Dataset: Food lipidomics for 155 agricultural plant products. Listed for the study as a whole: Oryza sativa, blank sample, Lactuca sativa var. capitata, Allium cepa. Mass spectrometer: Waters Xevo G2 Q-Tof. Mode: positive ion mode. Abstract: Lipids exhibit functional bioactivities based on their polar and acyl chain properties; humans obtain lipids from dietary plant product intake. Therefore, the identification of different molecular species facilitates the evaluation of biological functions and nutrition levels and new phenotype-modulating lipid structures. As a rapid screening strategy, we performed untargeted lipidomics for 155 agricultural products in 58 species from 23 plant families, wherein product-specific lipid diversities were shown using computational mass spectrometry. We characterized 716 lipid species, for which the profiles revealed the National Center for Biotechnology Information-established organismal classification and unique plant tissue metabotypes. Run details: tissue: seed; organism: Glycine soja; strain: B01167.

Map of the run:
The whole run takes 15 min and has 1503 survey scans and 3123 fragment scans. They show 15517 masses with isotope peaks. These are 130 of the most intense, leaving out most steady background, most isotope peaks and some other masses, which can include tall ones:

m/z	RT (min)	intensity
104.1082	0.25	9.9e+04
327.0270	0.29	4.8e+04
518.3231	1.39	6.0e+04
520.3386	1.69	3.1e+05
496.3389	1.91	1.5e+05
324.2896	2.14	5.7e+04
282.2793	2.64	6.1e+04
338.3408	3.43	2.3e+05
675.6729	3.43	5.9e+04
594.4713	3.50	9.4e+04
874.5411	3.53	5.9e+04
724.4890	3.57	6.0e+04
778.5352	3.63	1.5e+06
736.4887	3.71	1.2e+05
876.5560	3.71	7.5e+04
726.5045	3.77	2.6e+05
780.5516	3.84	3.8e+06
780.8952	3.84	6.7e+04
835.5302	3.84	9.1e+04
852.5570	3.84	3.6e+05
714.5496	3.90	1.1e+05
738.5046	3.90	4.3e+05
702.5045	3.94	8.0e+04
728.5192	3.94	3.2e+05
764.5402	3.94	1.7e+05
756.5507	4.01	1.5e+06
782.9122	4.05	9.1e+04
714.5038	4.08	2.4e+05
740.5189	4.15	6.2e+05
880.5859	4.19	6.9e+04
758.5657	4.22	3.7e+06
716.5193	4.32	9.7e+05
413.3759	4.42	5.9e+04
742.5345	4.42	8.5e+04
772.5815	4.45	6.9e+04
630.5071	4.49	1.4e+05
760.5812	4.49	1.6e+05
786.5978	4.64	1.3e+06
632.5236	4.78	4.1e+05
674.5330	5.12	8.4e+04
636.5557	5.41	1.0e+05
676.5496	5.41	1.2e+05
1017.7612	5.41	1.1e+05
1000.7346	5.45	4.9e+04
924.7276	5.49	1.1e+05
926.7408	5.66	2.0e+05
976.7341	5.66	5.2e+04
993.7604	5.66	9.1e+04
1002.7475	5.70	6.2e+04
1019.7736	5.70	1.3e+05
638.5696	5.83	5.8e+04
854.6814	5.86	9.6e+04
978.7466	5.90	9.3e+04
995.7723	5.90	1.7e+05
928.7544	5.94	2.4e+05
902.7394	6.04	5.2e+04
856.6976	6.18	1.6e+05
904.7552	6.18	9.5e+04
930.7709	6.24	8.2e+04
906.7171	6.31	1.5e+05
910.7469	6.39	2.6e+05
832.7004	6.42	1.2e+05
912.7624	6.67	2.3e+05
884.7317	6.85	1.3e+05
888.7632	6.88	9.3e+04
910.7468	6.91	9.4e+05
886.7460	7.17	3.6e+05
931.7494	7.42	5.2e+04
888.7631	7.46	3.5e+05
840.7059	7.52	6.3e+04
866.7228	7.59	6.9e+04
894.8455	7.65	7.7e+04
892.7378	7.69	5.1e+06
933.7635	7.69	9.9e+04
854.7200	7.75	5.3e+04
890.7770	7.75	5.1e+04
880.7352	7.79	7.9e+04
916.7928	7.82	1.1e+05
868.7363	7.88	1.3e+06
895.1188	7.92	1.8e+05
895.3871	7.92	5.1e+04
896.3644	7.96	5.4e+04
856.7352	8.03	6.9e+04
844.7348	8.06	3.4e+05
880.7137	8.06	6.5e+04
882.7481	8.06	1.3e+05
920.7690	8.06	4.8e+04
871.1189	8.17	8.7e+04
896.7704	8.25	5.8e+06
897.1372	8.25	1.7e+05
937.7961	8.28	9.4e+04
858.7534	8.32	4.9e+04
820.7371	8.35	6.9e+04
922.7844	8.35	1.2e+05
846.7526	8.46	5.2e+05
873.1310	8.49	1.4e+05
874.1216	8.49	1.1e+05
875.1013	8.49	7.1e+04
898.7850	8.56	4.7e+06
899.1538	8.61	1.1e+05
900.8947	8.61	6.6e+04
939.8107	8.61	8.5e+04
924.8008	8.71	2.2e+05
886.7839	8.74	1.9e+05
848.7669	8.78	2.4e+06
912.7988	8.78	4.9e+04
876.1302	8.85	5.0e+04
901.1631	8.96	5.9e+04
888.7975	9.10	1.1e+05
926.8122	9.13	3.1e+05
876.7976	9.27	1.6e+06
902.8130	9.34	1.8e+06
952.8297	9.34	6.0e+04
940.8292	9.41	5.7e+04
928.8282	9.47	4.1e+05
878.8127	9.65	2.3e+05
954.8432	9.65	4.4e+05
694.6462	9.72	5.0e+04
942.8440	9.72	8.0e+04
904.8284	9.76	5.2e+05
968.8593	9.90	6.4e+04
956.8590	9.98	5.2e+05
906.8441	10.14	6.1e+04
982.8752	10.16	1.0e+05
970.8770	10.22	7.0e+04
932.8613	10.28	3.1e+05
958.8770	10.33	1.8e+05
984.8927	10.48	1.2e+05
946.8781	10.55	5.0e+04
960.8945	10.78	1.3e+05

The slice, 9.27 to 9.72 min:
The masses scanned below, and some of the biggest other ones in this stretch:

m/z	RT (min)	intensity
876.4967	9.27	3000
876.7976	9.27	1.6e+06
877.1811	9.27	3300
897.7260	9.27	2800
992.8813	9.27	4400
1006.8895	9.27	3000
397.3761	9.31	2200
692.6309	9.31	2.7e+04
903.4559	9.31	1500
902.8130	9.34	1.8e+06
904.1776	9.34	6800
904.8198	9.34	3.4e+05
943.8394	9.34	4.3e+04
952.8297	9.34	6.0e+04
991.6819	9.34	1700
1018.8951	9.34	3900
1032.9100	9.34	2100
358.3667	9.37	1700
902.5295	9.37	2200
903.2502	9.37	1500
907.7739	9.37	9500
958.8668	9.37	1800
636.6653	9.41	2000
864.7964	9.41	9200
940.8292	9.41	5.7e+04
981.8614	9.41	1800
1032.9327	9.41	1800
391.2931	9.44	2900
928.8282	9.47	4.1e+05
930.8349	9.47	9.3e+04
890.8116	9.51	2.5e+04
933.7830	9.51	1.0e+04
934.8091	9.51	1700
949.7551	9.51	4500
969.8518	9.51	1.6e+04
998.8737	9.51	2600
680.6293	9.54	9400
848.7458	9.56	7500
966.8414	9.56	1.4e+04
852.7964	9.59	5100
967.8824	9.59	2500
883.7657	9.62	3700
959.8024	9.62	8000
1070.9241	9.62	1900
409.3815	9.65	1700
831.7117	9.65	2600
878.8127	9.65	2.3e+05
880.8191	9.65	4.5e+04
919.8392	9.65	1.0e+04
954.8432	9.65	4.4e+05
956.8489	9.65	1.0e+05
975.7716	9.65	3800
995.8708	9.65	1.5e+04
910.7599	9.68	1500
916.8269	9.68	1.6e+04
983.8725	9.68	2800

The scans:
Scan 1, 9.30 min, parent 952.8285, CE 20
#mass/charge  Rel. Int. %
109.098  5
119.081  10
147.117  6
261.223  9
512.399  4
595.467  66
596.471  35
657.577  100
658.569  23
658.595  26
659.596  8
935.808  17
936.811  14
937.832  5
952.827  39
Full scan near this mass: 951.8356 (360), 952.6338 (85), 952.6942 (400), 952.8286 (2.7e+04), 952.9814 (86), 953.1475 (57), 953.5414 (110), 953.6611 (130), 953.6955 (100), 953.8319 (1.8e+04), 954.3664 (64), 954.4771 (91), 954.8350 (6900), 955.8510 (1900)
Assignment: The ion is C61H110NO6+. Class: Glycerolipids.
Peaks: 147.117 = C11H15+ | 261.223 = C18H29O+ | 512.399 = C29H54NO6+ | 596.471 = C38H62NO4+ | 935.808 = C61H107O6+ (loss of NH3) | 936.811 = C60H106NO6+ (loss of CH4) | 952.827 = C61H110NO6+ precursor

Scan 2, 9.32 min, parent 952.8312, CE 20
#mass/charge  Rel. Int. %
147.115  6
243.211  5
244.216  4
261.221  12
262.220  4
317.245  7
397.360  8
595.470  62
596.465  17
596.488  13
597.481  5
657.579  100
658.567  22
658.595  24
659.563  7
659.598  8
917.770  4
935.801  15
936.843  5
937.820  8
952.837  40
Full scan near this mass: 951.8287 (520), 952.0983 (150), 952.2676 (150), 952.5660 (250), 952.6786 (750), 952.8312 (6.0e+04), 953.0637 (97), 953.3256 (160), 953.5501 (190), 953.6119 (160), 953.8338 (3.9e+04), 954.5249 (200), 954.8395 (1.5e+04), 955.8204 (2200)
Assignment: [M+NH4]+ of TG 58:6, C61H106O6 (rule-based lipid annotation).
Peaks: 243.211 = C18H27+ | 261.221 = C18H29O+ | 595.470 = C39H63O4+ | 596.488 = C35H66NO6+ | 657.579 = C43H77O4+ | 659.563 = C42H75O5+ | 952.837 = C61H110NO6+ precursor

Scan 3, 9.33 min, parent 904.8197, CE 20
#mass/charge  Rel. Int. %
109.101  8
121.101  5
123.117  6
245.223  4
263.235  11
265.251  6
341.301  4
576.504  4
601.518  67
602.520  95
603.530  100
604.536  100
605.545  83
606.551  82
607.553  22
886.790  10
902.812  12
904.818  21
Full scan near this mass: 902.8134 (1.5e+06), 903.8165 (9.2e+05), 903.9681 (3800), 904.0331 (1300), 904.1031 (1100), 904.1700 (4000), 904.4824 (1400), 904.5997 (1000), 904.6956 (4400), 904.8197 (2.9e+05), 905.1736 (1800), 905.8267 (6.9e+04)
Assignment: The ion is C57H108NO6+. What was isolated is the M+2 isotope of that ion.

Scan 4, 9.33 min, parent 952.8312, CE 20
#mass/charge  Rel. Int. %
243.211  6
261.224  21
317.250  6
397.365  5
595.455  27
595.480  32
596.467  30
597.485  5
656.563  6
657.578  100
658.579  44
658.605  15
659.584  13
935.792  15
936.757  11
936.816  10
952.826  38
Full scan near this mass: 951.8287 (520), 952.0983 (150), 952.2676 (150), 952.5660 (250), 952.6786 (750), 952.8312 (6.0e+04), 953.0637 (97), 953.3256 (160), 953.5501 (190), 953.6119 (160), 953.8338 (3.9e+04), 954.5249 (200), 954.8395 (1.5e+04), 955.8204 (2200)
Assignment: The ion is C61H110NO6+.

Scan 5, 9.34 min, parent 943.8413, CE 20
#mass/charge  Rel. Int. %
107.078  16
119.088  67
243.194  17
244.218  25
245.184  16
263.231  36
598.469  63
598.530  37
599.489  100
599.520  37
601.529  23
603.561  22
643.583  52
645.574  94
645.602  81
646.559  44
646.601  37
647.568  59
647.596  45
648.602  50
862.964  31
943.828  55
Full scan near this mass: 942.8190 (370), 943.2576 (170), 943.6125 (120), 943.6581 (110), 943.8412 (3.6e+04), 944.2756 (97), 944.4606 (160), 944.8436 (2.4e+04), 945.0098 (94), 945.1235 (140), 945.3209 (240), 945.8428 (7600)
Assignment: The ion is C59H111N2O6+. Another ion of the same compound would help confirm this.
Peaks: 599.520 = C38H67N2O3+ | 601.529 = C38H69N2O3+ | 603.561 = C36H75O6+ | 643.583 = C41H75N2O3+ | 645.602 = C39H81O6+ | 646.601 = C38H80NO6+ | 647.568 = C41H75O5+

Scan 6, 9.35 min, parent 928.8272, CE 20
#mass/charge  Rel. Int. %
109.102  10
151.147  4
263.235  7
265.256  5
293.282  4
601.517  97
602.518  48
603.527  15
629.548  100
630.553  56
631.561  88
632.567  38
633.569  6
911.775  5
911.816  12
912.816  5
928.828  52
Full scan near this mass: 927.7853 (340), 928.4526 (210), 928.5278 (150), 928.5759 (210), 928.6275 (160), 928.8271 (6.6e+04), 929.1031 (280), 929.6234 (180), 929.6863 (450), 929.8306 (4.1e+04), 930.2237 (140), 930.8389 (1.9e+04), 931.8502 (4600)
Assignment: The ion is C59H110NO6+. Class: Glycerolipids.
Peaks: 109.102 = C8H13+ | 265.256 = C18H33O+ | 601.517 = C39H69O4+ | 629.548 = C41H73O4+ | 630.553 = C40H72NO4+ | 911.816 = C59H107O6+ (loss of NH3) | 928.828 = C59H110NO6+ precursor

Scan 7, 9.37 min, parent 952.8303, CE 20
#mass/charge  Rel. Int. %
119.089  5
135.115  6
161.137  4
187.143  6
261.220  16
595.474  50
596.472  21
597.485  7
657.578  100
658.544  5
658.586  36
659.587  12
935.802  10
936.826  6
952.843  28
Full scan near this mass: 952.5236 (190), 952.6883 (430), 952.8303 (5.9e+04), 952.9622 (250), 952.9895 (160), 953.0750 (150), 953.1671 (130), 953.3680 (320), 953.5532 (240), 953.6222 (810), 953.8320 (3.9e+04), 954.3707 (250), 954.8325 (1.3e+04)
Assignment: The ion is C61H110NO6+. Class: Glycerolipids.
Peaks: 595.474 = C39H63O4+ | 596.472 = C38H62NO4+ | 658.544 = C41H72NO5+ | 658.586 = C42H76NO4+ | 952.843 = C61H110NO6+ precursor

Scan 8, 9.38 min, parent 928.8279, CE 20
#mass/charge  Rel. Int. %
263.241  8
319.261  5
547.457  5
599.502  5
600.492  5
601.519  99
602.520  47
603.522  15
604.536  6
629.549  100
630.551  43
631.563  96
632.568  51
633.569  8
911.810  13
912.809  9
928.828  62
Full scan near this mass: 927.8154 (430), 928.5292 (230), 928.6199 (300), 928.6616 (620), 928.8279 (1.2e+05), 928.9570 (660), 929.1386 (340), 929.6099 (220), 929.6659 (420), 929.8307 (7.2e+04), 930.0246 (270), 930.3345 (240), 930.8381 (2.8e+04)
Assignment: The ion is C59H110NO6+. Class: Glycerolipids.
Peaks: 599.502 = C39H67O4+ | 601.519 = C39H69O4+ | 604.536 = C38H70NO4+ | 629.549 = C41H73O4+ | 631.563 = C41H75O4+ | 632.568 = C40H74NO4+ | 911.810 = C59H107O6+ (loss of NH3) | 912.809 = C58H106NO6+ (loss of CH4) | 928.828 = C59H110NO6+ precursor

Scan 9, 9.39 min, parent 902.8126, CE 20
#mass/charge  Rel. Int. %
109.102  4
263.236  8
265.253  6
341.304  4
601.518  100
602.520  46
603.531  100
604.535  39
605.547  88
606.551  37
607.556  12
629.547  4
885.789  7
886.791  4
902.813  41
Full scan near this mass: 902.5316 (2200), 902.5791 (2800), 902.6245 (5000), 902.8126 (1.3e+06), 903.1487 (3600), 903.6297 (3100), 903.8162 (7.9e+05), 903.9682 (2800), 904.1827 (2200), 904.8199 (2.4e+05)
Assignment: The ion is C57H108NO6+. Class: Glycerolipids.
Peaks: 109.102 = C8H13+ | 263.236 = C18H31O+ | 265.253 = C18H33O+ | 341.304 = C21H41O3+ | 601.518 = C39H69O4+ | 885.789 = C57H105O6+ (loss of NH3) | 886.791 = C56H104NO6+ (loss of CH4) | 902.813 = C57H108NO6+ precursor

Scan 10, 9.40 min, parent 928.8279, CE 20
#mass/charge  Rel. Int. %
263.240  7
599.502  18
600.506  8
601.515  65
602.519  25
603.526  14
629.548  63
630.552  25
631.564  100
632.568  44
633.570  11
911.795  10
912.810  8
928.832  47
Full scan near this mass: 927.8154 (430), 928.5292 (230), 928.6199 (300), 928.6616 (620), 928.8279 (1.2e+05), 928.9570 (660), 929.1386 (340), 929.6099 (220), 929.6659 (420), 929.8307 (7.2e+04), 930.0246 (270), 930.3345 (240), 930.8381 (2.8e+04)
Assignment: The ion is C59H110NO6+. Class: Glycerolipids.
Peaks: 263.240 = C18H31O+ | 599.502 = C39H67O4+ | 629.548 = C41H73O4+ | 631.564 = C41H75O4+ | 912.810 = C58H106NO6+ (loss of CH4) | 928.832 = C59H110NO6+ precursor

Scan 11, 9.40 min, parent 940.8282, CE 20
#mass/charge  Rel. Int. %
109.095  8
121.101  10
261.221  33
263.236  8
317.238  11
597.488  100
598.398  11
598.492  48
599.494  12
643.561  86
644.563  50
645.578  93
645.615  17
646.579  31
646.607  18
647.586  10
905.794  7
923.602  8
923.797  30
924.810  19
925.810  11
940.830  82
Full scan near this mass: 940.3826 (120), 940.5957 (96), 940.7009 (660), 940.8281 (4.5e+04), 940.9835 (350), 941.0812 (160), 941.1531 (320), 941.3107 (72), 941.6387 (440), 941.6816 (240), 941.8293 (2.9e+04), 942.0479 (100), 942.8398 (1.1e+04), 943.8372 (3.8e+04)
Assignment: The ion is C60H110NO6+. Class: Glycerolipids.
Peaks: 121.101 = C9H13+ | 261.221 = C18H29O+ | 597.488 = C39H65O4+ | 644.563 = C41H74NO4+ | 905.794 = C60H105O5+ (loss of H2O + NH3) | 924.810 = C59H106NO6+ (loss of CH4) | 940.830 = C60H110NO6+ precursor

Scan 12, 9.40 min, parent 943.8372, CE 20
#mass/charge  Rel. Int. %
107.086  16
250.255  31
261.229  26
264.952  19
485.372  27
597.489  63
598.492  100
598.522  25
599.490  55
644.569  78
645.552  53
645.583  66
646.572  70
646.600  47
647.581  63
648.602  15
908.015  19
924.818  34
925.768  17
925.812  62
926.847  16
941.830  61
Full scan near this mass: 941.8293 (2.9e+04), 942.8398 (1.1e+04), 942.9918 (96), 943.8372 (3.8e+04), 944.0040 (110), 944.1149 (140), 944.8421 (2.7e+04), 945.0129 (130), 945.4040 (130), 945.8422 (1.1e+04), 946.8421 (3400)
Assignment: The ion is C59H111N2O6+. Another ion of the same compound would help confirm this.
Peaks: 107.086 = C8H11+ | 250.255 = C17H32N+ | 597.489 = C34H65N2O6+ | 598.522 = C39H68NO3+ | 644.569 = C41H74NO4+ | 645.552 = C41H73O5+ | 646.600 = C38H80NO6+ | 647.581 = C40H75N2O4+

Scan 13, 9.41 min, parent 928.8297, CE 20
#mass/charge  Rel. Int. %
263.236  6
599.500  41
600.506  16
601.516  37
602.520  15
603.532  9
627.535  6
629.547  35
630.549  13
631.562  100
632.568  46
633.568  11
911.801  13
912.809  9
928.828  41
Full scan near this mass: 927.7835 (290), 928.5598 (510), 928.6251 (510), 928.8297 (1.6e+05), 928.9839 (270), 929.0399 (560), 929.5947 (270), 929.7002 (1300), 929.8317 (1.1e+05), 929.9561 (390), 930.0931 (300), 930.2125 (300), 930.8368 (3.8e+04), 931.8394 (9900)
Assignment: The ion is C59H110NO6+. Class: Glycerolipids.
Peaks: 603.532 = C39H71O4+ | 627.535 = C41H71O4+ | 912.809 = C58H106NO6+ (loss of CH4) | 928.828 = C59H110NO6+ precursor

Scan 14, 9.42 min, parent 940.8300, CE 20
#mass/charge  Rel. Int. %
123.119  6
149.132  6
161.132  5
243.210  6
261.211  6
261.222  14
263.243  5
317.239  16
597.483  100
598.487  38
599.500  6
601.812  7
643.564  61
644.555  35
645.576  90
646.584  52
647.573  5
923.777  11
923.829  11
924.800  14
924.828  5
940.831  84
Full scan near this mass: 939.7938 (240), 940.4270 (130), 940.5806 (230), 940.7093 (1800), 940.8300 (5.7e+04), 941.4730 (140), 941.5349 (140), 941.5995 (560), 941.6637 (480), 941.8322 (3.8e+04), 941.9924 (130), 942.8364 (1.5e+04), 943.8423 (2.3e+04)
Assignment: The ion is C60H110NO6+. Class: Glycerolipids.
Peaks: 149.132 = C11H17+ | 161.132 = C12H17+ | 261.222 = C18H29O+ | 643.564 = C42H75O4+ | 646.584 = C41H76NO4+ | 924.800 = C59H106NO6+ (loss of CH4) | 940.831 = C60H110NO6+ precursor

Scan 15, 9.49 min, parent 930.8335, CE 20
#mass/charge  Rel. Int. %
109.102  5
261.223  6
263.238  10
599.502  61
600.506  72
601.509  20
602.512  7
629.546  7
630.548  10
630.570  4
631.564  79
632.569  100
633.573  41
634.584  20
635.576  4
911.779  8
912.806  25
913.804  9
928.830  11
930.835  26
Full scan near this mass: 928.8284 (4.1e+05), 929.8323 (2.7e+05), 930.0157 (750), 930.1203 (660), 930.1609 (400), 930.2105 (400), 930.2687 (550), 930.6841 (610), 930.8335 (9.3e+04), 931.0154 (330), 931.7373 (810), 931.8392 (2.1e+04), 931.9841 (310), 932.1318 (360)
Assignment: The ion is C59H110NO6+. What was isolated is the M+2 isotope of that ion.

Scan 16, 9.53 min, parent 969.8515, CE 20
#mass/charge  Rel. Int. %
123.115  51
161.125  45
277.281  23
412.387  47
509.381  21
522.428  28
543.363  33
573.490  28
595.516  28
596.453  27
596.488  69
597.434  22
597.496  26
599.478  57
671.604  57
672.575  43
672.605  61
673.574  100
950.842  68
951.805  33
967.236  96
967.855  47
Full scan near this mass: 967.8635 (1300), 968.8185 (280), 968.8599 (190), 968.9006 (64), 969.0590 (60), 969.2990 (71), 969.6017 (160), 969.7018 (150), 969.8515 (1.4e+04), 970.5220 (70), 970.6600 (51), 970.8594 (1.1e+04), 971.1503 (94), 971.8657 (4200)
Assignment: Ion formula probably C61H113N2O6+. Another ion of the same compound would help confirm this.
Peaks: 509.381 = C37H49O+ | 595.516 = C40H67O3+ | 596.488 = C35H66NO6+ | 597.496 = C39H65O4+ | 599.478 = C37H63N2O4+ | 671.604 = C44H79O4+ | 673.574 = C43H77O5+

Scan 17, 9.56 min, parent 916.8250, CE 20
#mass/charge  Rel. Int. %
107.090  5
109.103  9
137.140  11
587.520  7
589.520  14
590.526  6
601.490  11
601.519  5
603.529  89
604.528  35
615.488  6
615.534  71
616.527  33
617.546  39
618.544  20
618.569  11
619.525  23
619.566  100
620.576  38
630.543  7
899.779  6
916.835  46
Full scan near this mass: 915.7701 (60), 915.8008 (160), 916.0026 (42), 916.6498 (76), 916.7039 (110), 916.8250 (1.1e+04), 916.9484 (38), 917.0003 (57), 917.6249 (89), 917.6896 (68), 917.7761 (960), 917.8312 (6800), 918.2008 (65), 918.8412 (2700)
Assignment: Ion formula probably C58H110NO6+.
Peaks: 589.520 = C38H69O4+ | 601.519 = C39H69O4+ | 604.528 = C38H70NO4+ | 615.534 = C40H71O4+ | 618.544 = C39H72NO4+ | 618.569 = C36H76NO6+ | 619.566 = C40H75O4+ | 630.543 = C40H72NO4+ | 916.835 = C58H110NO6+ precursor

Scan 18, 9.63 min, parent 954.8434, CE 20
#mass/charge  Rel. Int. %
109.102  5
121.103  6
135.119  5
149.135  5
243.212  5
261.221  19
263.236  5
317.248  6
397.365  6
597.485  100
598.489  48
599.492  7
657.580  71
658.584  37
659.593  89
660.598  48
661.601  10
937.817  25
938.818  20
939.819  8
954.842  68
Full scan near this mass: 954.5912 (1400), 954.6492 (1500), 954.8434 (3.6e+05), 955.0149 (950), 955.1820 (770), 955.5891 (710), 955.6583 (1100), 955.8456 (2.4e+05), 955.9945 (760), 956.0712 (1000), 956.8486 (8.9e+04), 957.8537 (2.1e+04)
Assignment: Formula only (level 4): ion C61H112NO6+; adduct uncertain.
Peaks: 109.102 = C8H13+ | 121.103 = C9H13+ | 135.119 = C10H15+ | 243.212 = C18H27+ | 261.221 = C18H29O+ | 317.248 = C21H33O2+ | 657.580 = C43H77O4+ | 658.584 = C42H76NO4+ | 660.598 = C42H78NO4+ | 938.818 = C60H108NO6+ (loss of CH4) | 954.842 = C61H112NO6+ precursor

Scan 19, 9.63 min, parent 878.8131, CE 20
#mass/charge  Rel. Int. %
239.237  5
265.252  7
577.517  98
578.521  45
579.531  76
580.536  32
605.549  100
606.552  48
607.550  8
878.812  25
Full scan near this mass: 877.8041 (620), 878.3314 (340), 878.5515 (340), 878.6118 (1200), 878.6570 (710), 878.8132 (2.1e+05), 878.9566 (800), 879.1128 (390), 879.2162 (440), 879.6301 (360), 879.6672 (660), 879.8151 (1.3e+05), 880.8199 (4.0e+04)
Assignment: The ion is C55H108NO6+. Class: Glycerolipids.
Peaks: 239.237 = C16H31O+ | 265.252 = C18H33O+ | 577.517 = C37H69O4+ | 605.549 = C39H73O4+ | 878.812 = C55H108NO6+ precursor

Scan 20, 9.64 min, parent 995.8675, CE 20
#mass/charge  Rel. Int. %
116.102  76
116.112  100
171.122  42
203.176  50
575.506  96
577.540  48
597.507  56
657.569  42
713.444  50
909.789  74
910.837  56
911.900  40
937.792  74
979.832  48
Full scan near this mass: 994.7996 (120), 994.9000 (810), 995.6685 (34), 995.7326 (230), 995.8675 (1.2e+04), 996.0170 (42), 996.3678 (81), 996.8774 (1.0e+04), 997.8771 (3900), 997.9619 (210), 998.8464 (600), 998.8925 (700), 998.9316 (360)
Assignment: The ion is C63H115N2O6+. Another ion of the same compound would help confirm this.

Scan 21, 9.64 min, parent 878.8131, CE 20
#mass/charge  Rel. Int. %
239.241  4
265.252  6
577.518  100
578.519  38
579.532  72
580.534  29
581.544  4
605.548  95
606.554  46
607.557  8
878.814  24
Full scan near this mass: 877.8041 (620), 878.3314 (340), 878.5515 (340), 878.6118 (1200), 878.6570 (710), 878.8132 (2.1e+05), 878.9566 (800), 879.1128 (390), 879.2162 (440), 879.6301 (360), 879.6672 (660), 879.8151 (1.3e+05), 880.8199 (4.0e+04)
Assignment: The ion is C55H108NO6+.
Peaks: 265.252 = C18H33O+ | 577.518 = C37H69O4+ | 605.548 = C39H73O4+ | 878.814 = C55H108NO6+ precursor

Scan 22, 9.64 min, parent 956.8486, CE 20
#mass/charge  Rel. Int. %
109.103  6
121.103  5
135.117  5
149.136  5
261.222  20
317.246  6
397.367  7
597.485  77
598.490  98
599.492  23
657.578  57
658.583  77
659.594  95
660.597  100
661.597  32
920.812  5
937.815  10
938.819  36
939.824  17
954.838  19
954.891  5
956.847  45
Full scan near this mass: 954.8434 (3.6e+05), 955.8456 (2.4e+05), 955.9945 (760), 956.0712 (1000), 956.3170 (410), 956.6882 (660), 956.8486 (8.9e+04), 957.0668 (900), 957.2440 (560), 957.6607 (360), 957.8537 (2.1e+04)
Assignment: Ion formula probably C61H112NO6+. Class: Glycerolipids. What was isolated is the M+2 isotope of that ion.

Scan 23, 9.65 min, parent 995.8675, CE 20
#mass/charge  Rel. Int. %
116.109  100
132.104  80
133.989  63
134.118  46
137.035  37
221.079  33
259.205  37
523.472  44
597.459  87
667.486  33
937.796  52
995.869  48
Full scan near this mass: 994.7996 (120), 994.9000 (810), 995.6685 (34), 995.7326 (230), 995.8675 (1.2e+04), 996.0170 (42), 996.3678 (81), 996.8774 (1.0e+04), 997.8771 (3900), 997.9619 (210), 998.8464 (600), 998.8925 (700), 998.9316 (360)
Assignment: The ion is C63H115N2O6+. Another ion of the same compound would help confirm this.
Peaks: 116.109 = C6H14NO+ | 134.118 = C6H16NO2+ | 137.035 = C6H5N2O2+ | 221.079 = C7H13N2O6+ | 597.459 = C38H61O5+ | 937.796 = C59H105N2O6+ (loss of C4H10) | 995.869 = C63H115N2O6+ precursor

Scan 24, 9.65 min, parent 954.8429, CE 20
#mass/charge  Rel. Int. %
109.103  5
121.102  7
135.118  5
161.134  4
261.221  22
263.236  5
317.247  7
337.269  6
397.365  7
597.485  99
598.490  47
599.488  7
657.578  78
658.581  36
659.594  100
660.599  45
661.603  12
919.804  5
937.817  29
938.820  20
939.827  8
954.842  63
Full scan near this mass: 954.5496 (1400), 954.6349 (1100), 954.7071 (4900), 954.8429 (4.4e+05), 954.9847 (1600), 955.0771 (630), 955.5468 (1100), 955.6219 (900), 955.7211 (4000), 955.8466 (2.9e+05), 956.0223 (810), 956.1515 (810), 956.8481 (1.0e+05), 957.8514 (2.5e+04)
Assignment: Precursor ion composition C61H112NO6+; no structure assigned.
Peaks: 109.103 = C8H13+ | 121.102 = C9H13+ | 135.118 = C10H15+ | 161.134 = C12H17+ | 261.221 = C18H29O+ | 263.236 = C18H31O+ | 317.247 = C21H33O2+ | 597.485 = C39H65O4+ | 938.820 = C60H108NO6+ (loss of CH4) | 954.842 = C61H112NO6+ precursor

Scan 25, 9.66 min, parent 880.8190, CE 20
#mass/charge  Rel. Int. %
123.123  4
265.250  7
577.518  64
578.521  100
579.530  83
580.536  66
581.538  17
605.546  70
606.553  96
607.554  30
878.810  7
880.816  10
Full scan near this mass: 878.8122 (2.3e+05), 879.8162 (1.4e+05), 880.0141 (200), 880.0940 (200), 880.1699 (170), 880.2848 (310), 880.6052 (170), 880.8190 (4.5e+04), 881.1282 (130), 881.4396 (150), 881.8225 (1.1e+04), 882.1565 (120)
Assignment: The ion is C55H108NO6+. Class: Glycerolipids. What was isolated is the M+2 isotope of that ion.

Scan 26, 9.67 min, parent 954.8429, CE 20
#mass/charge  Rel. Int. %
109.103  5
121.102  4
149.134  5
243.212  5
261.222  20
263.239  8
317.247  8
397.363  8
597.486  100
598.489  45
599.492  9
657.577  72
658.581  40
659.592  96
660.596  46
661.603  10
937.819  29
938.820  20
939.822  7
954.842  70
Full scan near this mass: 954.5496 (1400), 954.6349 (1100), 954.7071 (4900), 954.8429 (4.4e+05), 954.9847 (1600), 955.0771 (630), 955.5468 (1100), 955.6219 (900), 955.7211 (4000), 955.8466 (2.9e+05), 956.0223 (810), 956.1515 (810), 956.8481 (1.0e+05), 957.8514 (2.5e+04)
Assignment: The ion is best explained as C61H112NO6+.
Peaks: 109.103 = C8H13+ | 121.102 = C9H13+ | 149.134 = C11H17+ | 243.212 = C18H27+ | 261.222 = C18H29O+ | 263.239 = C18H31O+ | 317.247 = C21H33O2+ | 597.486 = C39H65O4+ | 658.581 = C42H76NO4+ | 937.819 = C61H109O6+ (loss of NH3) | 938.820 = C60H108NO6+ (loss of CH4) | 954.842 = C61H112NO6+ precursor

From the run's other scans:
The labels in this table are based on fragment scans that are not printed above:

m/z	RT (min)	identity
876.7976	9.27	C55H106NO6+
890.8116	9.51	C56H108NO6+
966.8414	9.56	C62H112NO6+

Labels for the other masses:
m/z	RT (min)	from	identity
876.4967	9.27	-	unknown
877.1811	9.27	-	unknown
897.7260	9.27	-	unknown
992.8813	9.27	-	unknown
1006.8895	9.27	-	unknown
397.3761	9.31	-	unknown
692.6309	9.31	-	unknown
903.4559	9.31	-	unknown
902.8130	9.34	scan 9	C57H108NO6+
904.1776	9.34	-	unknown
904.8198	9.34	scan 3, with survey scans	probably an isotope peak of 902.8130
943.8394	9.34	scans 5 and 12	probably C59H111N2O6+
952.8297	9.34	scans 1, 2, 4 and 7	TG 58:6, C61H106O6 [M+NH4]+
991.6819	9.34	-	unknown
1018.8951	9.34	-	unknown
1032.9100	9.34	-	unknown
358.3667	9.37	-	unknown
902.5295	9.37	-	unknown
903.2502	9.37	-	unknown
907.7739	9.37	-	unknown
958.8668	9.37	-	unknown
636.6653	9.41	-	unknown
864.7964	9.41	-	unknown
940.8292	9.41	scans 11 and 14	C60H110NO6+
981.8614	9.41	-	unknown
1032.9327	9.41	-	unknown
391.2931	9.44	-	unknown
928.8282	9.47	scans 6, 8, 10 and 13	C59H110NO6+, which with 933.7830 and 949.7551 fits [M+NH4]+ of C59H106O6
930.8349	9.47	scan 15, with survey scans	probably an isotope peak of 928.8282
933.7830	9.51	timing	probably [M+Na]+ of the molecule that gives 928.8282 (C59H106O6)
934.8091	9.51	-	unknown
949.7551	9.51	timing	probably [M+K]+ of the molecule that gives 928.8282 (C59H106O6)
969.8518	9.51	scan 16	tentatively C61H113N2O6+
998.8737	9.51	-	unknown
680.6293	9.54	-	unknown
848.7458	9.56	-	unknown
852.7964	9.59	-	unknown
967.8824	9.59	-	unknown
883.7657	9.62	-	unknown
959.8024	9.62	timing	probably [M+Na]+ of the molecule that gives 954.8432 (C61H108O6)
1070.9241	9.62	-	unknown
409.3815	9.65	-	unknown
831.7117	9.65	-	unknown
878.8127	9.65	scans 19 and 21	C55H108NO6+
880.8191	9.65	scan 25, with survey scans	probably an isotope peak of 878.8127
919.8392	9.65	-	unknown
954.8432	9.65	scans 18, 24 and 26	C61H112NO6+, which with 959.8024 and 975.7716 fits [M+NH4]+ of C61H108O6
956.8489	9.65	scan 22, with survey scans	probably an isotope peak of 954.8432
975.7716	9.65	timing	probably [M+K]+ of the molecule that gives 954.8432 (C61H108O6)
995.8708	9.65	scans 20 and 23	probably C63H115N2O6+
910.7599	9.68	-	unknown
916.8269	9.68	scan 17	tentatively C58H110NO6+
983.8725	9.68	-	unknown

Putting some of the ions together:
- At 9.47 min, 3 masses probably come from one molecule, C59H106O6: 928.8282 [M+NH4]+, 933.7830 [M+Na]+ and 949.7551 [M+K]+.
- At 9.65 min, 3 masses probably come from one molecule, C61H108O6: 954.8432 [M+NH4]+, 959.8024 [M+Na]+ and 975.7716 [M+K]+.